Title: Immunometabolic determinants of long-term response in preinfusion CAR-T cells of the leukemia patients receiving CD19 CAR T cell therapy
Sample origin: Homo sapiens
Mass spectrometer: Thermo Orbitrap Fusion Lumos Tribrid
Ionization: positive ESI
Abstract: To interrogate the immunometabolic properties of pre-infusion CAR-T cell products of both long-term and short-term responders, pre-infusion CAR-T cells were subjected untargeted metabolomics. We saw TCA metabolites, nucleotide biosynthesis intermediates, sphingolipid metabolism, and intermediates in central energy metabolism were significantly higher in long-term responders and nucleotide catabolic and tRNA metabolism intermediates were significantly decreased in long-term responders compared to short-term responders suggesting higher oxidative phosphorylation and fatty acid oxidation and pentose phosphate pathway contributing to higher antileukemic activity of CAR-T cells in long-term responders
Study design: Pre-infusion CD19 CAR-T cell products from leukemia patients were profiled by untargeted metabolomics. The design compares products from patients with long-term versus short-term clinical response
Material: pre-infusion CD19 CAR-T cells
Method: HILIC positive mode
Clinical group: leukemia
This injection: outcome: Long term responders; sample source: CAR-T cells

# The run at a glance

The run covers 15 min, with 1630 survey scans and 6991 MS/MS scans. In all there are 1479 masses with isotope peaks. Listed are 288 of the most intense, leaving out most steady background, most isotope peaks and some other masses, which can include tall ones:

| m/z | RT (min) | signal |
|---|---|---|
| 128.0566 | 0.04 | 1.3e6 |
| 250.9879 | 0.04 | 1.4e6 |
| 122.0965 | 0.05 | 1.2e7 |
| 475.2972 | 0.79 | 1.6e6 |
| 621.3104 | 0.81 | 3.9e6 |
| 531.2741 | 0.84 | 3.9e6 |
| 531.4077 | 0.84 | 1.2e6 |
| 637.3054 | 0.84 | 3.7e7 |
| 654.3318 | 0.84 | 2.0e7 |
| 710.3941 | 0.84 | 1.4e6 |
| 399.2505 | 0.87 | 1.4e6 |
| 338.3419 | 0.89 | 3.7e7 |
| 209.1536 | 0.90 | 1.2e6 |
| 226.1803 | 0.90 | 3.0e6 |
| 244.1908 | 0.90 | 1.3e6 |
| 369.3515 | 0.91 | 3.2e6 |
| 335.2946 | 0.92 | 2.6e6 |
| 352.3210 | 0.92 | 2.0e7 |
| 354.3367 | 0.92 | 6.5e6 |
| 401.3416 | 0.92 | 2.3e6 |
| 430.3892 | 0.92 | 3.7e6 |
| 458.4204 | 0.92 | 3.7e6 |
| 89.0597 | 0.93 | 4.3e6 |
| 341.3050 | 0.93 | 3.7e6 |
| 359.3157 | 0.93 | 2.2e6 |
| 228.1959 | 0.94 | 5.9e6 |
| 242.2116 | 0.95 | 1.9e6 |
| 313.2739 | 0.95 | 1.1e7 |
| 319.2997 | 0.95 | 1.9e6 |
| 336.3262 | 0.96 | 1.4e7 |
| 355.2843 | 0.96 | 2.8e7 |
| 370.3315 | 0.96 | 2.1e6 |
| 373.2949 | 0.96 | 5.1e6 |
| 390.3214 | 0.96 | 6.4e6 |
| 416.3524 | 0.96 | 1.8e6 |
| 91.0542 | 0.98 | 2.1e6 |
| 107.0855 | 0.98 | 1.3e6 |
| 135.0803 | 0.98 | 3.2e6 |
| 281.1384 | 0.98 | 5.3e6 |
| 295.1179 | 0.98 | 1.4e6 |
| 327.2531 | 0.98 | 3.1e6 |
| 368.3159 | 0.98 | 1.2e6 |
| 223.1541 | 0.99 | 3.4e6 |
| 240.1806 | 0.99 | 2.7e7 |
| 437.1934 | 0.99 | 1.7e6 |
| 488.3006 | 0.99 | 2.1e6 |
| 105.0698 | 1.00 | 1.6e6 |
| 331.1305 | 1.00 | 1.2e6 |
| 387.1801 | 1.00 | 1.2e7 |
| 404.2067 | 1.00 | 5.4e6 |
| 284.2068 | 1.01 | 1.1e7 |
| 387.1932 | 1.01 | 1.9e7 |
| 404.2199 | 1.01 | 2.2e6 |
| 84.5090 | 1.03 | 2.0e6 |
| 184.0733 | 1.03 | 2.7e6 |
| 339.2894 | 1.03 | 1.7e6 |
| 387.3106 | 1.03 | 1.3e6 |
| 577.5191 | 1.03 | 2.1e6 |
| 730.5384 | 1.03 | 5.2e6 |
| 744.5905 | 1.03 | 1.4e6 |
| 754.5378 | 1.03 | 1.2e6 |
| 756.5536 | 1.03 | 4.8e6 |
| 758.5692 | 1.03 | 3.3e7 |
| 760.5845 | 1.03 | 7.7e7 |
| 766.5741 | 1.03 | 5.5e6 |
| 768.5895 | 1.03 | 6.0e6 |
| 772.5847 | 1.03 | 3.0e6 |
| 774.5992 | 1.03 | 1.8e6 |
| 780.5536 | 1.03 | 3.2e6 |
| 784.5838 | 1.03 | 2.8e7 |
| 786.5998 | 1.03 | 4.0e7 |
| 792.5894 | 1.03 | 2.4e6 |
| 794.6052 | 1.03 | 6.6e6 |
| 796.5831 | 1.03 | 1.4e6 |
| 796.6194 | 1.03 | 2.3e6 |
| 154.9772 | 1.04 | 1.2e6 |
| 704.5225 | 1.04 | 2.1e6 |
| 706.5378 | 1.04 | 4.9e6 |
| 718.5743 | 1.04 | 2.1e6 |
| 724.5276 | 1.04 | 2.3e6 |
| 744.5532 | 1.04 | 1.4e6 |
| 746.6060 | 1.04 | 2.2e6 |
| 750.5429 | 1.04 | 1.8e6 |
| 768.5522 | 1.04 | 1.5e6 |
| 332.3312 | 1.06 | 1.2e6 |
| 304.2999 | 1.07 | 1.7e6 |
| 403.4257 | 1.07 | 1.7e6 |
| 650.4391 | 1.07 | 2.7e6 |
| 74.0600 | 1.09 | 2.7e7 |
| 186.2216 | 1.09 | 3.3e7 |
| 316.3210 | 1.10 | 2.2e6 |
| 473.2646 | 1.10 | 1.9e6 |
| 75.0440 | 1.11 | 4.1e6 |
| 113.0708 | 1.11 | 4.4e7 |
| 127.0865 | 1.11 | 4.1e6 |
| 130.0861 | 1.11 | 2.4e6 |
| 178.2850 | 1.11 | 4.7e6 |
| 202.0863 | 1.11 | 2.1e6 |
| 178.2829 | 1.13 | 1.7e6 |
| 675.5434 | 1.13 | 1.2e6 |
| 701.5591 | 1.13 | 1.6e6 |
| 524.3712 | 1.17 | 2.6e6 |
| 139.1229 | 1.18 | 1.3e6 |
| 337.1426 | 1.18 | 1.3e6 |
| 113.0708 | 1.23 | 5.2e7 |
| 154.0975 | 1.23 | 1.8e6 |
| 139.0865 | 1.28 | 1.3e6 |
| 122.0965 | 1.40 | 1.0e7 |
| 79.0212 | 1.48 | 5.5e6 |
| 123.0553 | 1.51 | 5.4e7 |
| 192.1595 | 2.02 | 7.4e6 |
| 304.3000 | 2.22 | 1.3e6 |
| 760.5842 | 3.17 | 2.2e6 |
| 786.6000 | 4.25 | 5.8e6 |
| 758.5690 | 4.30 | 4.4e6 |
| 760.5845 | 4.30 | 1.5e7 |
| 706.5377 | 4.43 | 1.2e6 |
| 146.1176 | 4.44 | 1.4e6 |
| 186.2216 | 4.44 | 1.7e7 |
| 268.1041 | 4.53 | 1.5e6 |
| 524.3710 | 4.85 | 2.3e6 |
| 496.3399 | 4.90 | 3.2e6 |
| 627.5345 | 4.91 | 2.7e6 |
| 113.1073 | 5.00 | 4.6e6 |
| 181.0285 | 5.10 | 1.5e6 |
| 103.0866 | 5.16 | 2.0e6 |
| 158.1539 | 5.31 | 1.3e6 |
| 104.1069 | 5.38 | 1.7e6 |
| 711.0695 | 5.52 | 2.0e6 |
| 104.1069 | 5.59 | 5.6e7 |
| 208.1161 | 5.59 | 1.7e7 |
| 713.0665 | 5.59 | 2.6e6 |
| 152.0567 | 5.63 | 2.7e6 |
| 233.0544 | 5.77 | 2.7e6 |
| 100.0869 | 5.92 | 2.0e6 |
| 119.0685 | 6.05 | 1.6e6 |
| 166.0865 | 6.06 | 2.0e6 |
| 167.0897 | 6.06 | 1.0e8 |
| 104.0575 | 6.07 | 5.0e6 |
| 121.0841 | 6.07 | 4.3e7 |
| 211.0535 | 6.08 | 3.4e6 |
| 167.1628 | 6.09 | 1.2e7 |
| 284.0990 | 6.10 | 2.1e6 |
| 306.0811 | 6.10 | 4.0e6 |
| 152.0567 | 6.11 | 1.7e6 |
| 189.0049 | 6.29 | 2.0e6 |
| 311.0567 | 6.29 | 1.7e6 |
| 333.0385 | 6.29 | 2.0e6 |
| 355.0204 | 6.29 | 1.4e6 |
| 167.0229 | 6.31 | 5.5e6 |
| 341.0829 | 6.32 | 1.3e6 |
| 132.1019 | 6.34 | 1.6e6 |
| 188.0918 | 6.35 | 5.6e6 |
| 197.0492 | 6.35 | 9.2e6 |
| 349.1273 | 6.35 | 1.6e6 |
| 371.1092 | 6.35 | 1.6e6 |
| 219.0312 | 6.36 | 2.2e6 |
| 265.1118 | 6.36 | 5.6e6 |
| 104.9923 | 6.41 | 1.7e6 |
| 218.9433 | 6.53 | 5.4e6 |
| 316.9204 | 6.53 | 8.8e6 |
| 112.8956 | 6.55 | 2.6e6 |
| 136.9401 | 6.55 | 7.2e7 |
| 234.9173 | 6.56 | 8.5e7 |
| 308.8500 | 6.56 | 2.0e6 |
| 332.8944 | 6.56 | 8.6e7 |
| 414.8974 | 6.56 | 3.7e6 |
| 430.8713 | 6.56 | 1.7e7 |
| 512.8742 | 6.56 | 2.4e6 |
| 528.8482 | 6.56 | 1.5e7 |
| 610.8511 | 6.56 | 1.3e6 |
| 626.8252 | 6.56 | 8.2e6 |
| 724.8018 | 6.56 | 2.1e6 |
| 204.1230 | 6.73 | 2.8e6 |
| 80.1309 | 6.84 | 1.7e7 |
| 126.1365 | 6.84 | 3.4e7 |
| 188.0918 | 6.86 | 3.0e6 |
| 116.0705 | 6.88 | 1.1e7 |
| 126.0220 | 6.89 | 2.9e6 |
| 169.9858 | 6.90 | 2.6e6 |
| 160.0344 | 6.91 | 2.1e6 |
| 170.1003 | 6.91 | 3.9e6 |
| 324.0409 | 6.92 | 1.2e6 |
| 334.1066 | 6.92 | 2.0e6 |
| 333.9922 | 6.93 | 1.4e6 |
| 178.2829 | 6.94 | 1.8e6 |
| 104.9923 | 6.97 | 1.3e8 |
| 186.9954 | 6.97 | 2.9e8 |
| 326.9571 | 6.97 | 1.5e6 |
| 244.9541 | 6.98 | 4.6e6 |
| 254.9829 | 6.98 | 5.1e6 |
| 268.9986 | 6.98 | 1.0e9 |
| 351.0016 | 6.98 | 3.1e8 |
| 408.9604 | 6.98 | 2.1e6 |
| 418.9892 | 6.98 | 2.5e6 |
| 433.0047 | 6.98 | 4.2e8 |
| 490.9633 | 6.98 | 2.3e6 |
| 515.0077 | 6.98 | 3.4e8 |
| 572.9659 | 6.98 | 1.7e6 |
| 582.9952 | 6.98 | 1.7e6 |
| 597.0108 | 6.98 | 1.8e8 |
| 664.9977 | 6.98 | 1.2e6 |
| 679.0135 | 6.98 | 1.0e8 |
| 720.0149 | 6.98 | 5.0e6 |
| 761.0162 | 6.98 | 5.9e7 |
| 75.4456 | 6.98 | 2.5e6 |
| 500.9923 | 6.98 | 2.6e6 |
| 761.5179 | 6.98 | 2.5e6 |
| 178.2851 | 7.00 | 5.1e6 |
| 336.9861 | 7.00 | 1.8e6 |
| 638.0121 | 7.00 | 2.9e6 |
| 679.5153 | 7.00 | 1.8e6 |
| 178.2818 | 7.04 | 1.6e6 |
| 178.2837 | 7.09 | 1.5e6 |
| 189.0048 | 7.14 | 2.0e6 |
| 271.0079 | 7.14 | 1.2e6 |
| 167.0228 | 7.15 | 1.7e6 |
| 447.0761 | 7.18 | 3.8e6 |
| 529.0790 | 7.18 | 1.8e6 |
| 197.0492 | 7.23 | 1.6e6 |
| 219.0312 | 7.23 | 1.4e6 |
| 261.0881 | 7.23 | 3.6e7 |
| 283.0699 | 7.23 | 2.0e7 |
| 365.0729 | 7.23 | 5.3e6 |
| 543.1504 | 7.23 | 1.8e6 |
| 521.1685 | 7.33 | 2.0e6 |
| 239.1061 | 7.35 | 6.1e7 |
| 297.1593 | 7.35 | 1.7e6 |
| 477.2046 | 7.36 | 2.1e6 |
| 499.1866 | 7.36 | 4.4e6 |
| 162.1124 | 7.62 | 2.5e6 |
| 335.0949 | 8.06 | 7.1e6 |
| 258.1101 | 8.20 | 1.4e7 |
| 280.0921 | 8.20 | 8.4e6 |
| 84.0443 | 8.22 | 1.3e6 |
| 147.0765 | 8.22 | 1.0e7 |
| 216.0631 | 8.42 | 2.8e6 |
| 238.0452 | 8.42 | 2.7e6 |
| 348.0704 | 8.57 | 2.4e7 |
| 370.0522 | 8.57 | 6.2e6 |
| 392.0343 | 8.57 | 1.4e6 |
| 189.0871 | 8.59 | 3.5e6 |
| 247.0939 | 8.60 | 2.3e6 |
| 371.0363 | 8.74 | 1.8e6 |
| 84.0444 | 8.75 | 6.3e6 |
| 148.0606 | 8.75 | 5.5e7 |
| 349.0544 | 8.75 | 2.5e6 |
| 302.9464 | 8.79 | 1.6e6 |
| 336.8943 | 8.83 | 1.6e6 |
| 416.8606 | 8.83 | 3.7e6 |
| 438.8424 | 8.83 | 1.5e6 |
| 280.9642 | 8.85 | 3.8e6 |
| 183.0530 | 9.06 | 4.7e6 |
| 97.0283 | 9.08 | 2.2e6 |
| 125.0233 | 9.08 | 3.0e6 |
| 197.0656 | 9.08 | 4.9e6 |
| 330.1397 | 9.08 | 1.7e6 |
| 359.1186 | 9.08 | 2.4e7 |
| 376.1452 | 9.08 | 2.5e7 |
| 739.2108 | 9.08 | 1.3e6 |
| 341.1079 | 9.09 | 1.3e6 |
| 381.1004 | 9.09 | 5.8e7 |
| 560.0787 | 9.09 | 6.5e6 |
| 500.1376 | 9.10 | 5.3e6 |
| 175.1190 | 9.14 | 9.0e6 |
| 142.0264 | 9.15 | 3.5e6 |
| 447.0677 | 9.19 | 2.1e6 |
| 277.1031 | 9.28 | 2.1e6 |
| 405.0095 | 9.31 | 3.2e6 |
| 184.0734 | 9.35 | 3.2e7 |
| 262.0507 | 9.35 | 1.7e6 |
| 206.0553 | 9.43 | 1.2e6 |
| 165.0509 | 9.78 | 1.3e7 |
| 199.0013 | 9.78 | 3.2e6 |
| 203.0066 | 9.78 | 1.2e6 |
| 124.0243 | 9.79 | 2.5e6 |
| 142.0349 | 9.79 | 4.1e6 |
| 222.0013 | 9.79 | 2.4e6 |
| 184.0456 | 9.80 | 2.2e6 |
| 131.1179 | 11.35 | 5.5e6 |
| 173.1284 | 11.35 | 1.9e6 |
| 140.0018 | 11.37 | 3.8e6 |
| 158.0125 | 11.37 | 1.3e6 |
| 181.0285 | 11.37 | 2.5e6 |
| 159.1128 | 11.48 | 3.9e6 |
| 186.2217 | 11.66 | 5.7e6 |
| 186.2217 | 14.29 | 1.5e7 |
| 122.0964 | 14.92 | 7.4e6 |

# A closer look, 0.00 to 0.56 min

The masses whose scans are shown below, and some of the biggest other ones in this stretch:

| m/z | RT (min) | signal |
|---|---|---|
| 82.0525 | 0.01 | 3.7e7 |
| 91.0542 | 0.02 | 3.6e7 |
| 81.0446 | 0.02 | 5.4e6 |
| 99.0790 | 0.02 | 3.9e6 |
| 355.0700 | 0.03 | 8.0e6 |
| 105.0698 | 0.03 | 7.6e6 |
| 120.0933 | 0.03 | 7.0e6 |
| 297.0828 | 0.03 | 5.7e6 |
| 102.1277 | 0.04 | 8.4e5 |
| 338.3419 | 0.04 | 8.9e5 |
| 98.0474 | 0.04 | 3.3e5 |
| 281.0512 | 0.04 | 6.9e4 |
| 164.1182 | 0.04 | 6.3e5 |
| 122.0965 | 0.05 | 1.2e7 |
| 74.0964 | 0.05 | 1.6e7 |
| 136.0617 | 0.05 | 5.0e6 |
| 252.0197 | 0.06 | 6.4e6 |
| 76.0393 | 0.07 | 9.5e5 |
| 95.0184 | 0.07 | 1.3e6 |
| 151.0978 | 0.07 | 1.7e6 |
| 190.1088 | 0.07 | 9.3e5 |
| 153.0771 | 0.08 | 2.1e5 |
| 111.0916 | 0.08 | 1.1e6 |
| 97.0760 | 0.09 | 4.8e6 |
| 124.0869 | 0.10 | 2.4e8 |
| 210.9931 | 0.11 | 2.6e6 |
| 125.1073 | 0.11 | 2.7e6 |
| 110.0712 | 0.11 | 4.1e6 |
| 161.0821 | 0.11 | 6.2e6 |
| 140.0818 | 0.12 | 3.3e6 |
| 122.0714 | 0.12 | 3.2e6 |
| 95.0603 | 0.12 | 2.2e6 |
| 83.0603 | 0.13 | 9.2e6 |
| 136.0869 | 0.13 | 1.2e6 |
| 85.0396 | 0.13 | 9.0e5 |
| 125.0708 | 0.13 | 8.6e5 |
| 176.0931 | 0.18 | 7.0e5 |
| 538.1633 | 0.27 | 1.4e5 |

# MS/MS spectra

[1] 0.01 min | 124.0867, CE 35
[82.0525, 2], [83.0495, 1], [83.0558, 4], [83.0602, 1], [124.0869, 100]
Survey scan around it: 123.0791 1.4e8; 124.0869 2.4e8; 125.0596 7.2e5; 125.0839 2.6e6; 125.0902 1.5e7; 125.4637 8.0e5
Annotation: Ion formula probably C6H10N3+.

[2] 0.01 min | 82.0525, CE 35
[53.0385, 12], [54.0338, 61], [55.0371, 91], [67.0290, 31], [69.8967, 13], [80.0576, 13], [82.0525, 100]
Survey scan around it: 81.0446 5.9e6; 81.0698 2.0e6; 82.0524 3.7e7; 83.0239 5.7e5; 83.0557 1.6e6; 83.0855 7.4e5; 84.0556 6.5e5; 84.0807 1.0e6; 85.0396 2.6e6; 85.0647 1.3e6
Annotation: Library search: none. No confident formula. Small ions: 67.0290 C3H3N2+, 54.0338 C3H4N+, 53.0385 C4H5+.

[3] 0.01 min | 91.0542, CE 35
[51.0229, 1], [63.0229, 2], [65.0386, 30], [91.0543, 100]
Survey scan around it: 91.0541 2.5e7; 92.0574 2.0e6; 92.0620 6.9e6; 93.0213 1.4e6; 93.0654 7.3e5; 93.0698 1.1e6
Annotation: Composition C7H7+; not identified further. (p = 0.99).
Fragment ions:
  91.0543 = C7H7+ precursor
  65.0386 = C5H5+
  63.0229 = C5H3+
  51.0229 = C4H3+

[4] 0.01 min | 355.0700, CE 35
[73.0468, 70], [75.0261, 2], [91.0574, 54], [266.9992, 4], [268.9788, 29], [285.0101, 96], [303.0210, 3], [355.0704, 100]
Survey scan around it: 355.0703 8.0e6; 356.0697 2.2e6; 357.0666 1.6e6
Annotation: Reads as siloxane background ion. (p = 0.95)

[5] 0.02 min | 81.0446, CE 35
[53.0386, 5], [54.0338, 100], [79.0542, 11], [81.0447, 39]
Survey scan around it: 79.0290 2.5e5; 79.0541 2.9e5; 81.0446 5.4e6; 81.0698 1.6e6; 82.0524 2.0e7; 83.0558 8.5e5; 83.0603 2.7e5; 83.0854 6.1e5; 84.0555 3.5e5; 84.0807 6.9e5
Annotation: Ion C4H5N2+, likely [M+H]+ of C4H4N2; structure open. (p = 0.91).
Chance of each structure:
  Pyrimidine, c1cncnc1 as [M+H]+: 15%
  1H-imidazol-5-ylmethanol, OCc1cnc[nH]1 as [M+H-H2O]+: 7%
  Pyrazine, c1cnccn1 as [M+H]+: 3%
  none of these: 75%
Fragment ions:
  81.0447 = C4H5N2+ precursor
  54.0338 = C3H4N+

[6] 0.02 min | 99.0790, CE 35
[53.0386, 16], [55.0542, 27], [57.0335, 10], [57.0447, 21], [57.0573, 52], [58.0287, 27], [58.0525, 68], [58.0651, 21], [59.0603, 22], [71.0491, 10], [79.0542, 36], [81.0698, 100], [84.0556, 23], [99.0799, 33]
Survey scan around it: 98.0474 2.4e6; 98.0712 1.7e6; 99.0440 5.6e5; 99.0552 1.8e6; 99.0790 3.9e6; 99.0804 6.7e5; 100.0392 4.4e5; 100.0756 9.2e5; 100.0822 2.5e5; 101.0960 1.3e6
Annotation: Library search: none. No confident formula. Small ions: 84.0556 C3H6N3+, 81.0698 C6H9+, 71.0491 C4H7O+, 59.0603 C2H7N2+, 58.0651 C3H8N+, 57.0447 C2H5N2+, 57.0335 C3H5O+, 55.0542 C4H7+, 53.0386 C4H5+.

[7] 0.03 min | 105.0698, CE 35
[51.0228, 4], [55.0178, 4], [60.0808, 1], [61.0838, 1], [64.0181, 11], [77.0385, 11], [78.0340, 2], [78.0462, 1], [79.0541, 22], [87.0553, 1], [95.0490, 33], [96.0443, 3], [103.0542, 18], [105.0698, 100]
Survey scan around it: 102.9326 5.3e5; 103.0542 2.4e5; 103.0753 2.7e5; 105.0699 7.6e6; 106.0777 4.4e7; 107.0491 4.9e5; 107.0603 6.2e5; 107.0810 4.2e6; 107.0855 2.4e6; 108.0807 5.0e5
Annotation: Composition C8H9+; not identified further. A better scan would help confirm this.

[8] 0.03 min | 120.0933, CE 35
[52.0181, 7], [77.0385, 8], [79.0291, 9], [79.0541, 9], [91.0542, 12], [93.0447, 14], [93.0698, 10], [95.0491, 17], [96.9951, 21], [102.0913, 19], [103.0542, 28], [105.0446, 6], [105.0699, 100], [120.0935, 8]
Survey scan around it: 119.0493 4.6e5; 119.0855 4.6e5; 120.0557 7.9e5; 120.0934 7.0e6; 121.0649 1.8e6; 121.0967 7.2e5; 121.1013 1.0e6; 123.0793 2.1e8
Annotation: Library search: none. No confident formula. Small ions: 105.0699 C8H9+, 93.0698 C7H9+, 91.0542 C7H7+, 79.0541 C6H7+, 77.0385 C6H5+.

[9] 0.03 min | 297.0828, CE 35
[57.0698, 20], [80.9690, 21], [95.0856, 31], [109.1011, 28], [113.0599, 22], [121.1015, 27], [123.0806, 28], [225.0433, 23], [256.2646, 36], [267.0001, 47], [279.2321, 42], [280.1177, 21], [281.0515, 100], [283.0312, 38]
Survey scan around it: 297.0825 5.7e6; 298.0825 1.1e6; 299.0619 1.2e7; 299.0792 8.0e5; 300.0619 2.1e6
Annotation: Reads as metal adduct ion. A better scan would help confirm this. (p = 0.78)

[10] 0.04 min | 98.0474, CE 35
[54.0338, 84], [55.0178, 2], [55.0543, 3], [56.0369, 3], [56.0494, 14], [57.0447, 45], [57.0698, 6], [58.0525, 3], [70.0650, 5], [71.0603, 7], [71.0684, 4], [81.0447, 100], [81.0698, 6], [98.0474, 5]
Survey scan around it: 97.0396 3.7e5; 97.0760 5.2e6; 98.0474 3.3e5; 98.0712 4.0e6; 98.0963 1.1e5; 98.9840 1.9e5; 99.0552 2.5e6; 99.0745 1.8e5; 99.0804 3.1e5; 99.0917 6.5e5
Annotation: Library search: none. No confident formula. Small ions: 81.0447 C4H5N2+, 57.0447 C2H5N2+, 56.0494 C3H6N+, 54.0338 C3H4N+. The spectrum may be mixed.

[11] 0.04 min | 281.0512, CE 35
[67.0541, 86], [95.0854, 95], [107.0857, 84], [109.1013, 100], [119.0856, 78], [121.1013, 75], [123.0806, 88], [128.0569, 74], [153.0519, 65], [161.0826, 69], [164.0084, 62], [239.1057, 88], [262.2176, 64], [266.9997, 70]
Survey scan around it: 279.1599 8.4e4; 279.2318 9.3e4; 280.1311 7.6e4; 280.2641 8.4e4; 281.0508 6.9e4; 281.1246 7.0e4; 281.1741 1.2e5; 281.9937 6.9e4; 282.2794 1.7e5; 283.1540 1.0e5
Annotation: Reads as inorganic or metal-containing ion. A better scan would help confirm this. (p = 0.78) The spectrum may be mixed.

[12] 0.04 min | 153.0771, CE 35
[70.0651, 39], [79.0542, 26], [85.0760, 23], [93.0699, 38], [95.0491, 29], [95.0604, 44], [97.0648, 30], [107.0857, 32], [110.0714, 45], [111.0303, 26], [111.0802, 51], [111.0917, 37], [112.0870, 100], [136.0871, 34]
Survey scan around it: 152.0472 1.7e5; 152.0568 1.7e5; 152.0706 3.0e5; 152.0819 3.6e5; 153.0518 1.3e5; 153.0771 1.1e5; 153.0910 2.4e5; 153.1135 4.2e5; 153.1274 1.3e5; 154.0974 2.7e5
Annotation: Ion formula probably C6H9N4O+. A better scan would help confirm this. The spectrum may be mixed.

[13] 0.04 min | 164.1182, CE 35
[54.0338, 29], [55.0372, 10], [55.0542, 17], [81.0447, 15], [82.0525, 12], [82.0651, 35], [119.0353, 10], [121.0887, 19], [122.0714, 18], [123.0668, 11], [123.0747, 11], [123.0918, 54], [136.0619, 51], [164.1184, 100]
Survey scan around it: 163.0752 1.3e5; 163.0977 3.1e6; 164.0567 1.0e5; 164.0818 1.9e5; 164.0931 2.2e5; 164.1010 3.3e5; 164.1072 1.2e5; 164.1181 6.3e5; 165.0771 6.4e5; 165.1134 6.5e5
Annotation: Ion formula probably C9H14N3+. This spectrum alone may not be enough to confirm it. (p = 0.84) The spectrum may be mixed.
Fragment ions:
  164.1184 = C9H14N3+ precursor
  123.0918 = C7H11N2+
  122.0714 = C6H8N3+
  121.0887 = C8H11N+•
  82.0651 = C5H8N+
  81.0447 = C4H5N2+
  55.0542 = C4H7+
  54.0338 = C3H4N+

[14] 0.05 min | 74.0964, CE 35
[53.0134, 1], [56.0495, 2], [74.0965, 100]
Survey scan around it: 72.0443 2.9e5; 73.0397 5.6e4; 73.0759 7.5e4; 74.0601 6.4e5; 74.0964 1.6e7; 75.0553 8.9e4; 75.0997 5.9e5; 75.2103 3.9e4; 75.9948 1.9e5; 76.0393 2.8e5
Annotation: Ion formula probably C4H12N+. A better scan would help confirm this.

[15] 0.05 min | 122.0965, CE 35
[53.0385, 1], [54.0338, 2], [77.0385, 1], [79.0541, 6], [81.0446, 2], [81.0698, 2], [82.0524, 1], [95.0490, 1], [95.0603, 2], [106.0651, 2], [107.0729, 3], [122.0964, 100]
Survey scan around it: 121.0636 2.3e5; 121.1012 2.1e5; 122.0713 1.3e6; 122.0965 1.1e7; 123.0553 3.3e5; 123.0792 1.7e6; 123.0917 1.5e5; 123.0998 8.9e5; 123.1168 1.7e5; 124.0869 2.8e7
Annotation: Ion C8H12N+, likely [M+H]+ of C8H11N; structure open. (p = 0.99). Likely class: Pyridines and derivatives.
Chance of each structure for C8H11N [M+H]+:
  2,4,6-Trimethylpyridine, Cc1cc(C)nc(C)c1: 46%
  2,3,6-trimethylpyridine, Cc1ccc(C)c(C)n1: 6%
  none of these: 48%
Fragment ions:
  122.0964 = C8H12N+ precursor
  107.0729 = C7H9N+•
  106.0651 = C7H8N+
  81.0698 = C6H9+
  79.0541 = C6H7+
  77.0385 = C6H5+
  54.0338 = C3H4N+
  53.0385 = C4H5+

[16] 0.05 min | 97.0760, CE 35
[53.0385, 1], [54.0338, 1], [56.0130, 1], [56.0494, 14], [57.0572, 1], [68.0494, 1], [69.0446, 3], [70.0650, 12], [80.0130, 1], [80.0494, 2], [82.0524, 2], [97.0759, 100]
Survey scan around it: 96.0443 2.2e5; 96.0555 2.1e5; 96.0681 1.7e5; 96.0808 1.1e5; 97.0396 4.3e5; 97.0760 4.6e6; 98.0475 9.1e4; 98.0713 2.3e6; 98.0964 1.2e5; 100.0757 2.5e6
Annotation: Composition C5H9N2+; not identified further. (p = 1.00).
Fragment ions:
  97.0759 = C5H9N2+ precursor
  80.0494 = C5H6N+
  70.0650 = C4H8N+
  69.0446 = C3H5N2+
  68.0494 = C4H6N+
  56.0494 = C3H6N+
  54.0338 = C3H4N+
  53.0385 = C4H5+

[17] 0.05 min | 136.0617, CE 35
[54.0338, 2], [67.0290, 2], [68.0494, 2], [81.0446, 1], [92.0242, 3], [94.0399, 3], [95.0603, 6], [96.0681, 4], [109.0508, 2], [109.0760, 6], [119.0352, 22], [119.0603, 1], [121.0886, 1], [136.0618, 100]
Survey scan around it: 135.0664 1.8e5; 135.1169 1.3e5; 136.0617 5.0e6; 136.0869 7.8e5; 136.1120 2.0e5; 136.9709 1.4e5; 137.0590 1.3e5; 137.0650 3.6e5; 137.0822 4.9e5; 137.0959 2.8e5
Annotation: Composition C5H6N5+; not identified further. (p = 1.00).
Fragment ions:
  136.0618 = C5H6N5+ precursor
  119.0352 = C5H3N4+
  109.0508 = C4H5N4+
  94.0399 = C4H4N3+
  92.0242 = C4H2N3+
  67.0290 = C3H3N2+
  54.0338 = C3H4N+

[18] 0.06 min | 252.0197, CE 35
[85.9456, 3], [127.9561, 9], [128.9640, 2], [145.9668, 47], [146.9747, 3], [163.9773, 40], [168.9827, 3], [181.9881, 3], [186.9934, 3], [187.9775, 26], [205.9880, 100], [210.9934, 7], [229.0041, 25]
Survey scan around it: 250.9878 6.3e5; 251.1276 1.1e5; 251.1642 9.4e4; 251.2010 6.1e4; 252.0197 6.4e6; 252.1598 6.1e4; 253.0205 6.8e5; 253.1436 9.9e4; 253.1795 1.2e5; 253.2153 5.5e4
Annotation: Reads as inorganic or metal-containing ion. (p = 0.80)

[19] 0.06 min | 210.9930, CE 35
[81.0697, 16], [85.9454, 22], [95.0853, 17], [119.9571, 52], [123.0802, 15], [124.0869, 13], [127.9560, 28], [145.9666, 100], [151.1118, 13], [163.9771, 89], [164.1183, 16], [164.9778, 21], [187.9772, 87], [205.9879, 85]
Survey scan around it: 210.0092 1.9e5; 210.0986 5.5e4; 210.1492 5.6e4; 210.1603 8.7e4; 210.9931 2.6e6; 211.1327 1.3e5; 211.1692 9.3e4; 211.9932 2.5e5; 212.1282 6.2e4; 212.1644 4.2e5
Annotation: Probably not a sample metabolite as such: iron adduct ion, FeC7H9NO3+. (p = 0.71)

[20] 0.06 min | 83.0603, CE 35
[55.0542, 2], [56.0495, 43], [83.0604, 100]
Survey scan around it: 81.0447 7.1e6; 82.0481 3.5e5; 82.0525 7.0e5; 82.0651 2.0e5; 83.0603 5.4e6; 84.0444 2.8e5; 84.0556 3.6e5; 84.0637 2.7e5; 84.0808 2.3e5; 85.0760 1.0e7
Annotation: Ion C4H7N2+, likely [M+H]+ of C4H6N2; structure open. (p = 0.79).
Chance of each structure for C4H6N2 [M+H]+:
  Fomepizole, Cc1cn[nH]c1: 24%
  1-Methylimidazole, Cn1ccnc1: 8%
  4-methylimidazole, Cc1cnc[nH]1: 5%
  none of these: 63%
Fragment ions:
  83.0604 = C4H7N2+ precursor
  56.0495 = C3H6N+

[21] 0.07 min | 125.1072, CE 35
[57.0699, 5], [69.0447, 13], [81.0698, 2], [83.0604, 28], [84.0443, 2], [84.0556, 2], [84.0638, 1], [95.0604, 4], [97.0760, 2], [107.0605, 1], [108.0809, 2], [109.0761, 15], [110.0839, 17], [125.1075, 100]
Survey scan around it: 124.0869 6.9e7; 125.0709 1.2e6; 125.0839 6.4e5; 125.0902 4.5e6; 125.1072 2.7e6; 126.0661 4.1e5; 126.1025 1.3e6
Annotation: Composition C7H13N2+; not identified further. (p = 1.00).
Fragment ions:
  125.1075 = C7H13N2+ precursor
  109.0761 = C6H9N2+
  108.0809 = C7H10N+
  97.0760 = C5H9N2+
  95.0604 = C5H7N2+
  83.0604 = C4H7N2+
  81.0698 = C6H9+
  69.0447 = C3H5N2+
  57.0699 = C4H9+

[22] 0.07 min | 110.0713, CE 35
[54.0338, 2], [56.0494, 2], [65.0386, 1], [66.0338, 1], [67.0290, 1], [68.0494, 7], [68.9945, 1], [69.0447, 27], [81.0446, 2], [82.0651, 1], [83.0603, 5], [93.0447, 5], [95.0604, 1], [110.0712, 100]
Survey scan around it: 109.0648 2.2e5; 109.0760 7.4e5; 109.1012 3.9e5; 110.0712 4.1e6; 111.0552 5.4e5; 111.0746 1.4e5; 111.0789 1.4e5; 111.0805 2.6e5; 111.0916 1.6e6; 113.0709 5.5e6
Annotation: Composition C5H8N3+; not identified further. (p = 1.00).
Fragment ions:
  110.0712 = C5H8N3+ precursor
  93.0447 = C5H5N2+
  83.0603 = C4H7N2+
  81.0446 = C4H5N2+
  69.0447 = C3H5N2+
  68.0494 = C4H6N+
  66.0338 = C4H4N+
  56.0494 = C3H6N+
  54.0338 = C3H4N+

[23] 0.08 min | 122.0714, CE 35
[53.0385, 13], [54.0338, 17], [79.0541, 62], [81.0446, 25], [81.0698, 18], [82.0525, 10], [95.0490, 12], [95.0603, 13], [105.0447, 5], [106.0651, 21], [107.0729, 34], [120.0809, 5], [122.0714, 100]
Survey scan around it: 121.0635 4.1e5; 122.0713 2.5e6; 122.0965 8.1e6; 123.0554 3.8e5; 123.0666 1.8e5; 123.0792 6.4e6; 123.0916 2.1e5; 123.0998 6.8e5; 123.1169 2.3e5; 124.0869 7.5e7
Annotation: Composition C6H8N3+; not identified further. The spectrum may be mixed.

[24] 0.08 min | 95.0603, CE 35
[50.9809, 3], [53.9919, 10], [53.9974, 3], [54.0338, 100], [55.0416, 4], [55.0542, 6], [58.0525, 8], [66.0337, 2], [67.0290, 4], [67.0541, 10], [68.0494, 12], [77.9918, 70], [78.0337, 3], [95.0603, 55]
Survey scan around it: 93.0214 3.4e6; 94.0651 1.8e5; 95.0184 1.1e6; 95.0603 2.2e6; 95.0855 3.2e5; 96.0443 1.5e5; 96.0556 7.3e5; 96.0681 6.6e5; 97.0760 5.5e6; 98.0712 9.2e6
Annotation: Composition C5H7N2+; not identified further. (p = 1.00).
Fragment ions:
  95.0603 = C5H7N2+ precursor
  68.0494 = C4H6N+
  55.0542 = C4H7+
  54.0338 = C3H4N+

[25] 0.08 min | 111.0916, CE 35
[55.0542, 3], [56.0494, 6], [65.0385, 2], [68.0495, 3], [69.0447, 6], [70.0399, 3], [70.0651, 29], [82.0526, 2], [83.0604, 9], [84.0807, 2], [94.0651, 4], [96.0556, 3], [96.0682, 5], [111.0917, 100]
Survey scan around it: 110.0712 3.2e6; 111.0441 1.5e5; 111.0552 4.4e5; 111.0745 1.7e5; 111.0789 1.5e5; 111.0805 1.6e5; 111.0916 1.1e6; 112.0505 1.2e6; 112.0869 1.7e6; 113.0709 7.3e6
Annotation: Composition C6H11N2+; not identified further. (p = 1.00).
Fragment ions:
  111.0917 = C6H11N2+ precursor
  94.0651 = C6H8N+
  84.0807 = C5H10N+
  83.0604 = C4H7N2+
  70.0651 = C4H8N+
  69.0447 = C3H5N2+
  68.0495 = C4H6N+
  65.0385 = C5H5+
  56.0494 = C3H6N+
  55.0542 = C4H7+

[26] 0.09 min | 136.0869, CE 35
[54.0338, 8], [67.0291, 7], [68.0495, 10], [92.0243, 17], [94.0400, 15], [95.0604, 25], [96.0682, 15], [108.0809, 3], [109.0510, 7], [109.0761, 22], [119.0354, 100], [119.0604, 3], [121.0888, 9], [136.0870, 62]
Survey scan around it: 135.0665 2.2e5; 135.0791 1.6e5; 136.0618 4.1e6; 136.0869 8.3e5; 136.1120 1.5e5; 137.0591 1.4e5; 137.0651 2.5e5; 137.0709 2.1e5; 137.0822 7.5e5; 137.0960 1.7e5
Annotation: Composition C7H10N3+; not identified further. (p = 0.99) The spectrum may be mixed.
Fragment ions:
  136.0870 = C7H10N3+ precursor
  109.0761 = C6H9N2+
  95.0604 = C5H7N2+
  94.0400 = C4H4N3+
  92.0243 = C4H2N3+
  68.0495 = C4H6N+
  67.0291 = C3H3N2+
  54.0338 = C3H4N+

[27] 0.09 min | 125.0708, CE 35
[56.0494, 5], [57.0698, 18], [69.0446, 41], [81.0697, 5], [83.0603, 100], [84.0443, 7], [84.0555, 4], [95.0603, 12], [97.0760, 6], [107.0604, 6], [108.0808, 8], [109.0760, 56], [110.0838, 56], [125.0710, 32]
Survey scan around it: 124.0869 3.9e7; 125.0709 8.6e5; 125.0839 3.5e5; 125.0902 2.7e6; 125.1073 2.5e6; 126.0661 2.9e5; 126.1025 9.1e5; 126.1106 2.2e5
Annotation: Ion C6H9N2O+, likely [M+H]+ of C6H8N2O; structure open. (p = 0.91).
Fragment ions:
  125.0710 = C6H9N2O+ precursor
  107.0604 = C6H7N2+
  97.0760 = C5H9N2+
  95.0603 = C5H7N2+
  84.0443 = C4H6NO+
  83.0603 = C4H7N2+
  69.0446 = C3H5N2+
  57.0698 = C4H9+
  56.0494 = C3H6N+

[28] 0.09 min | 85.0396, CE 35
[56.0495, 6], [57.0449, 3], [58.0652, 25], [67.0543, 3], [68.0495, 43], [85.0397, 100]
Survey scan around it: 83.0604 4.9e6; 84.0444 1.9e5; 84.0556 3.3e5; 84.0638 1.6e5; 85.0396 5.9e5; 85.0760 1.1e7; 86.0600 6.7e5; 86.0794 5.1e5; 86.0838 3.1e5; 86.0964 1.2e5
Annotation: Ion C3H5N2O+, likely [M+H]+ of C3H4N2O; structure open. The spectrum may be mixed.

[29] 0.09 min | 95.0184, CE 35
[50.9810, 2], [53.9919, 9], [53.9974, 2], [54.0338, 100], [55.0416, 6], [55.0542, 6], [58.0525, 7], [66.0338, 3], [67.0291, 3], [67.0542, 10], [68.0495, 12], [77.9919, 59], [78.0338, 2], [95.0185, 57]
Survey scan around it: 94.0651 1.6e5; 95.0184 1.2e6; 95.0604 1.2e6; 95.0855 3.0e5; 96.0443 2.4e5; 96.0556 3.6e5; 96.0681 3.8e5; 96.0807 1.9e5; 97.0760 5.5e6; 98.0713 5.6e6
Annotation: Ion formula probably C2H6ClN2+. What was isolated is the M+2 isotope of that ion. The spectrum may be mixed.

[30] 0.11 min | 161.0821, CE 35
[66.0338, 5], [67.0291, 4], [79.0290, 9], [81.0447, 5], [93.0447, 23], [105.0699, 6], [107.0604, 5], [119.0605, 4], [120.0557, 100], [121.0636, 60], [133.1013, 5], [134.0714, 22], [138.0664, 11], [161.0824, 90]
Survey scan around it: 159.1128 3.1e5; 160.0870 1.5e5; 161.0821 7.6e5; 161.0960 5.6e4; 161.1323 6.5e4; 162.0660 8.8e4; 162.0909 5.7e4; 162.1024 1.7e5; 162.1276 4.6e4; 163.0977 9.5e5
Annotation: Composition C8H9N4+; not identified further. (p = 1.00).
Fragment ions:
  161.0824 = C8H9N4+ precursor
  134.0714 = C7H8N3+
  121.0636 = C6H7N3+•
  120.0557 = C6H6N3+
  107.0604 = C6H7N2+
  93.0447 = C5H5N2+
  81.0447 = C4H5N2+
  79.0290 = C4H3N2+
  67.0291 = C3H3N2+
  66.0338 = C4H4N+

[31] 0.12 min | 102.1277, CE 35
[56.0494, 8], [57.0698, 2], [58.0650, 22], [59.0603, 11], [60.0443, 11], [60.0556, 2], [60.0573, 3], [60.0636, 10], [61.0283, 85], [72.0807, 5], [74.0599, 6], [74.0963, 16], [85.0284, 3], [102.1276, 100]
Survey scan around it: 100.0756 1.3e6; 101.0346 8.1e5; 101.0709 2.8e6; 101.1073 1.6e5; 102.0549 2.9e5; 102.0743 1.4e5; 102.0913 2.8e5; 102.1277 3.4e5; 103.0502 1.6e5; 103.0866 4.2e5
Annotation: Composition C6H16N+; not identified further. The spectrum may be mixed.

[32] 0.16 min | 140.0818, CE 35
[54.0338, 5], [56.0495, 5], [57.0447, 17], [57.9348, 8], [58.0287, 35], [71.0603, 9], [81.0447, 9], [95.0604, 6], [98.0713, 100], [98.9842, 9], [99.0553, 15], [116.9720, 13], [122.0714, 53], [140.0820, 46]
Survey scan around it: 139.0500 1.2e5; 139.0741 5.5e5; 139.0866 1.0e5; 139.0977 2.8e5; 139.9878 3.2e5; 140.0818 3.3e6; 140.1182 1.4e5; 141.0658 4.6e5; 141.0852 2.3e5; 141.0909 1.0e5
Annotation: Composition C6H10N3O+; not identified further. (p = 0.99).
Fragment ions:
  140.0820 = C6H10N3O+ precursor
  122.0714 = C6H8N3+
  99.0553 = C4H7N2O+
  98.0713 = C4H8N3+
  95.0604 = C5H7N2+
  81.0447 = C4H5N2+
  71.0603 = C3H7N2+
  58.0287 = C2H4NO+
  57.0447 = C2H5N2+
  56.0495 = C3H6N+
  54.0338 = C3H4N+

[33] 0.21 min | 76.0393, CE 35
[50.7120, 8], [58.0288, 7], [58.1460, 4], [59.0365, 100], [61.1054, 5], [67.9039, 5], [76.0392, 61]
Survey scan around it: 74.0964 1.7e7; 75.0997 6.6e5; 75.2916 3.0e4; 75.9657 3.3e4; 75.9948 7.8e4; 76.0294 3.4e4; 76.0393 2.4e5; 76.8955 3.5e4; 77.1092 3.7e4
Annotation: Ion C2H6NO2+, likely [M+H]+ of C2H5NO2; structure open. (p = 0.76).
Chance of each structure for C2H5NO2 [M+H]+:
  N,N-dihydroxyethenamine, C=CN(O)O: 27%
  Acetohydroxamic acid, CC(=O)NO: 10%
  Glycine, NCC(=O)O: 9%
  Nitroethane, CC[N+](=O)[O-]: 6%
  none of these: 48%
Fragment ions:
  76.0392 = C2H6NO2+ precursor
  58.0288 = C2H4NO+

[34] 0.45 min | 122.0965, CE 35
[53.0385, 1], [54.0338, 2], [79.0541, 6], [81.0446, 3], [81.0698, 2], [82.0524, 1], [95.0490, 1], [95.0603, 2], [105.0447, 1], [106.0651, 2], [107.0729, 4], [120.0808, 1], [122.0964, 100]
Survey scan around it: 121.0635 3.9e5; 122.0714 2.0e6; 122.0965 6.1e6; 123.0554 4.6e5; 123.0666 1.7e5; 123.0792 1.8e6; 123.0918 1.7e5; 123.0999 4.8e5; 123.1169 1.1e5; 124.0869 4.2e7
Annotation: Ion C8H12N+, likely [M+H]+ of C8H11N; structure open. (p = 1.00).
Chance of each structure for C8H11N [M+H]+:
  2,4,6-Trimethylpyridine, Cc1cc(C)nc(C)c1: 46%
  2,3,6-trimethylpyridine, Cc1ccc(C)c(C)n1: 6%
  none of these: 48%
Fragment ions:
  122.0964 = C8H12N+ precursor
  107.0729 = C7H9N+•
  106.0651 = C7H8N+
  81.0698 = C6H9+
  79.0541 = C6H7+
  54.0338 = C3H4N+
  53.0385 = C4H5+

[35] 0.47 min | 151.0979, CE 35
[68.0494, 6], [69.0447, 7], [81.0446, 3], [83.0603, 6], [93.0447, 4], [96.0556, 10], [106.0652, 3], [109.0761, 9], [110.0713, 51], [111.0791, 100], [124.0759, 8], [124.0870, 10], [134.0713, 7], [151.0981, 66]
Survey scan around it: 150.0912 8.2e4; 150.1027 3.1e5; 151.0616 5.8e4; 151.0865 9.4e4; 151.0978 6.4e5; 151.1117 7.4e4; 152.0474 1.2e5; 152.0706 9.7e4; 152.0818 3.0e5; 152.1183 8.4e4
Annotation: Composition C7H11N4+; not identified further. (p = 0.99).
Fragment ions:
  151.0981 = C7H11N4+ precursor
  134.0713 = C7H8N3+
  124.0870 = C6H10N3+
  110.0713 = C5H8N3+
  109.0761 = C6H9N2+
  96.0556 = C4H6N3+
  93.0447 = C5H5N2+
  83.0603 = C4H7N2+
  69.0447 = C3H5N2+
  68.0494 = C4H6N+

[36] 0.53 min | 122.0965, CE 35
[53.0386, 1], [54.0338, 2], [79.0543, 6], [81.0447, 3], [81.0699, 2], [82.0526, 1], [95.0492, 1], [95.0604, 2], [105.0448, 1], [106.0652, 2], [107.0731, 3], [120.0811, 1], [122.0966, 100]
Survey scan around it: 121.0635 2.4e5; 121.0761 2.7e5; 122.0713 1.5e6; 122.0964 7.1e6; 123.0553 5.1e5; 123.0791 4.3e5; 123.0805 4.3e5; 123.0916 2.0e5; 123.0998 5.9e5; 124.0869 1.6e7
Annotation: Ion C8H12N+, likely [M+H]+ of C8H11N; structure open. (p = 1.00).
Chance of each structure for C8H11N [M+H]+:
  2,4,6-Trimethylpyridine, Cc1cc(C)nc(C)c1: 46%
  2,3,6-trimethylpyridine, Cc1ccc(C)c(C)n1: 6%
  none of these: 48%
Fragment ions:
  122.0966 = C8H12N+ precursor
  107.0731 = C7H9N+•
  106.0652 = C7H8N+
  81.0699 = C6H9+
  79.0543 = C6H7+
  54.0338 = C3H4N+
  53.0386 = C4H5+

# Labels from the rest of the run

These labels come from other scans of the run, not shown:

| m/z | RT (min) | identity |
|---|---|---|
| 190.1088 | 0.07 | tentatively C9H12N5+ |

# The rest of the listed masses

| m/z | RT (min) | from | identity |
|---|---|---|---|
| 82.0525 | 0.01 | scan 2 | unknown |
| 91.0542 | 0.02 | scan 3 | C7H7+ |
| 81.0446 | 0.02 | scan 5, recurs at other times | probably C4H4N2 [M+H]+ (perhaps background, or a peak's tail) |
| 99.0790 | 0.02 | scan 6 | unknown |
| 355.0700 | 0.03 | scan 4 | probably a siloxane background ion |
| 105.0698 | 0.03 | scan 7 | probably C8H9+ |
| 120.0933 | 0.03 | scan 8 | unknown |
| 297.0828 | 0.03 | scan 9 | probably a metal adduct ion |
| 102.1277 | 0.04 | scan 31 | probably C6H16N+ (the spectrum may be mixed) |
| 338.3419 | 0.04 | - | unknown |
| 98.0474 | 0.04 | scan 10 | unknown |
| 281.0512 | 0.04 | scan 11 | probably an inorganic or metal-containing ion |
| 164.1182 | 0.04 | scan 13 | tentatively C9H14N3+ (the spectrum may be mixed) |
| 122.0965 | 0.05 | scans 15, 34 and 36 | probably C8H11N [M+H]+ |
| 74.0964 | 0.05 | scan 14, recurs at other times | tentatively C4H12N+ (perhaps background, or a peak's tail) |
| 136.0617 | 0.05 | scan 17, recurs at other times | C5H6N5+ (perhaps background, or a peak's tail) |
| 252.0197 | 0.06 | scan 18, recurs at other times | probably an inorganic or metal-containing ion (perhaps background, or a peak's tail) |
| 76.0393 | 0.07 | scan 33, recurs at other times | probably C2H5NO2 [M+H]+ (perhaps background, or a peak's tail) |
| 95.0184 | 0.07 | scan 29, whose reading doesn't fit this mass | unknown |
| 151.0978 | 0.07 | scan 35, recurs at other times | C7H11N4+ (perhaps background, or a peak's tail) |
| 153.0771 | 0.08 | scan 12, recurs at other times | tentatively C6H9N4O+ (the spectrum may be mixed) (perhaps background, or a peak's tail) |
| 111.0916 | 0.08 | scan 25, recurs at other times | C6H11N2+ (perhaps background, or a peak's tail) |
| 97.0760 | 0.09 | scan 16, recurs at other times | C5H9N2+ (perhaps background, or a peak's tail) |
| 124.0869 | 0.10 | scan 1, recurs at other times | tentatively C6H10N3+ (perhaps background, or a peak's tail) |
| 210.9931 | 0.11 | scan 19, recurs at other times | probably an iron adduct ion (perhaps background, or a peak's tail) |
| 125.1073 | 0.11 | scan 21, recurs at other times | C7H13N2+ (perhaps background, or a peak's tail) |
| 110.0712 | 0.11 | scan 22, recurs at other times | C5H8N3+ (perhaps background, or a peak's tail) |
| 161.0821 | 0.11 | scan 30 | C8H9N4+ |
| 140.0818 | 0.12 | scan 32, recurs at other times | C6H10N3O+ (perhaps background, or a peak's tail) |
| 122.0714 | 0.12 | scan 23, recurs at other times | probably C6H8N3+ (the spectrum may be mixed) (perhaps background, or a peak's tail) |
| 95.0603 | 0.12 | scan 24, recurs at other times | C5H7N2+ (perhaps background, or a peak's tail) |
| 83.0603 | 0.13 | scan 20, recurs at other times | probably C4H6N2 [M+H]+ (perhaps background, or a peak's tail) |
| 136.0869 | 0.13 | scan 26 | C7H10N3+ (the spectrum may be mixed) |
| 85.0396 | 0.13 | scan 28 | probably C3H4N2O [M+H]+ (the spectrum may be mixed) |
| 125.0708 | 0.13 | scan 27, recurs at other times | probably C6H8N2O [M+H]+ (perhaps background, or a peak's tail) |
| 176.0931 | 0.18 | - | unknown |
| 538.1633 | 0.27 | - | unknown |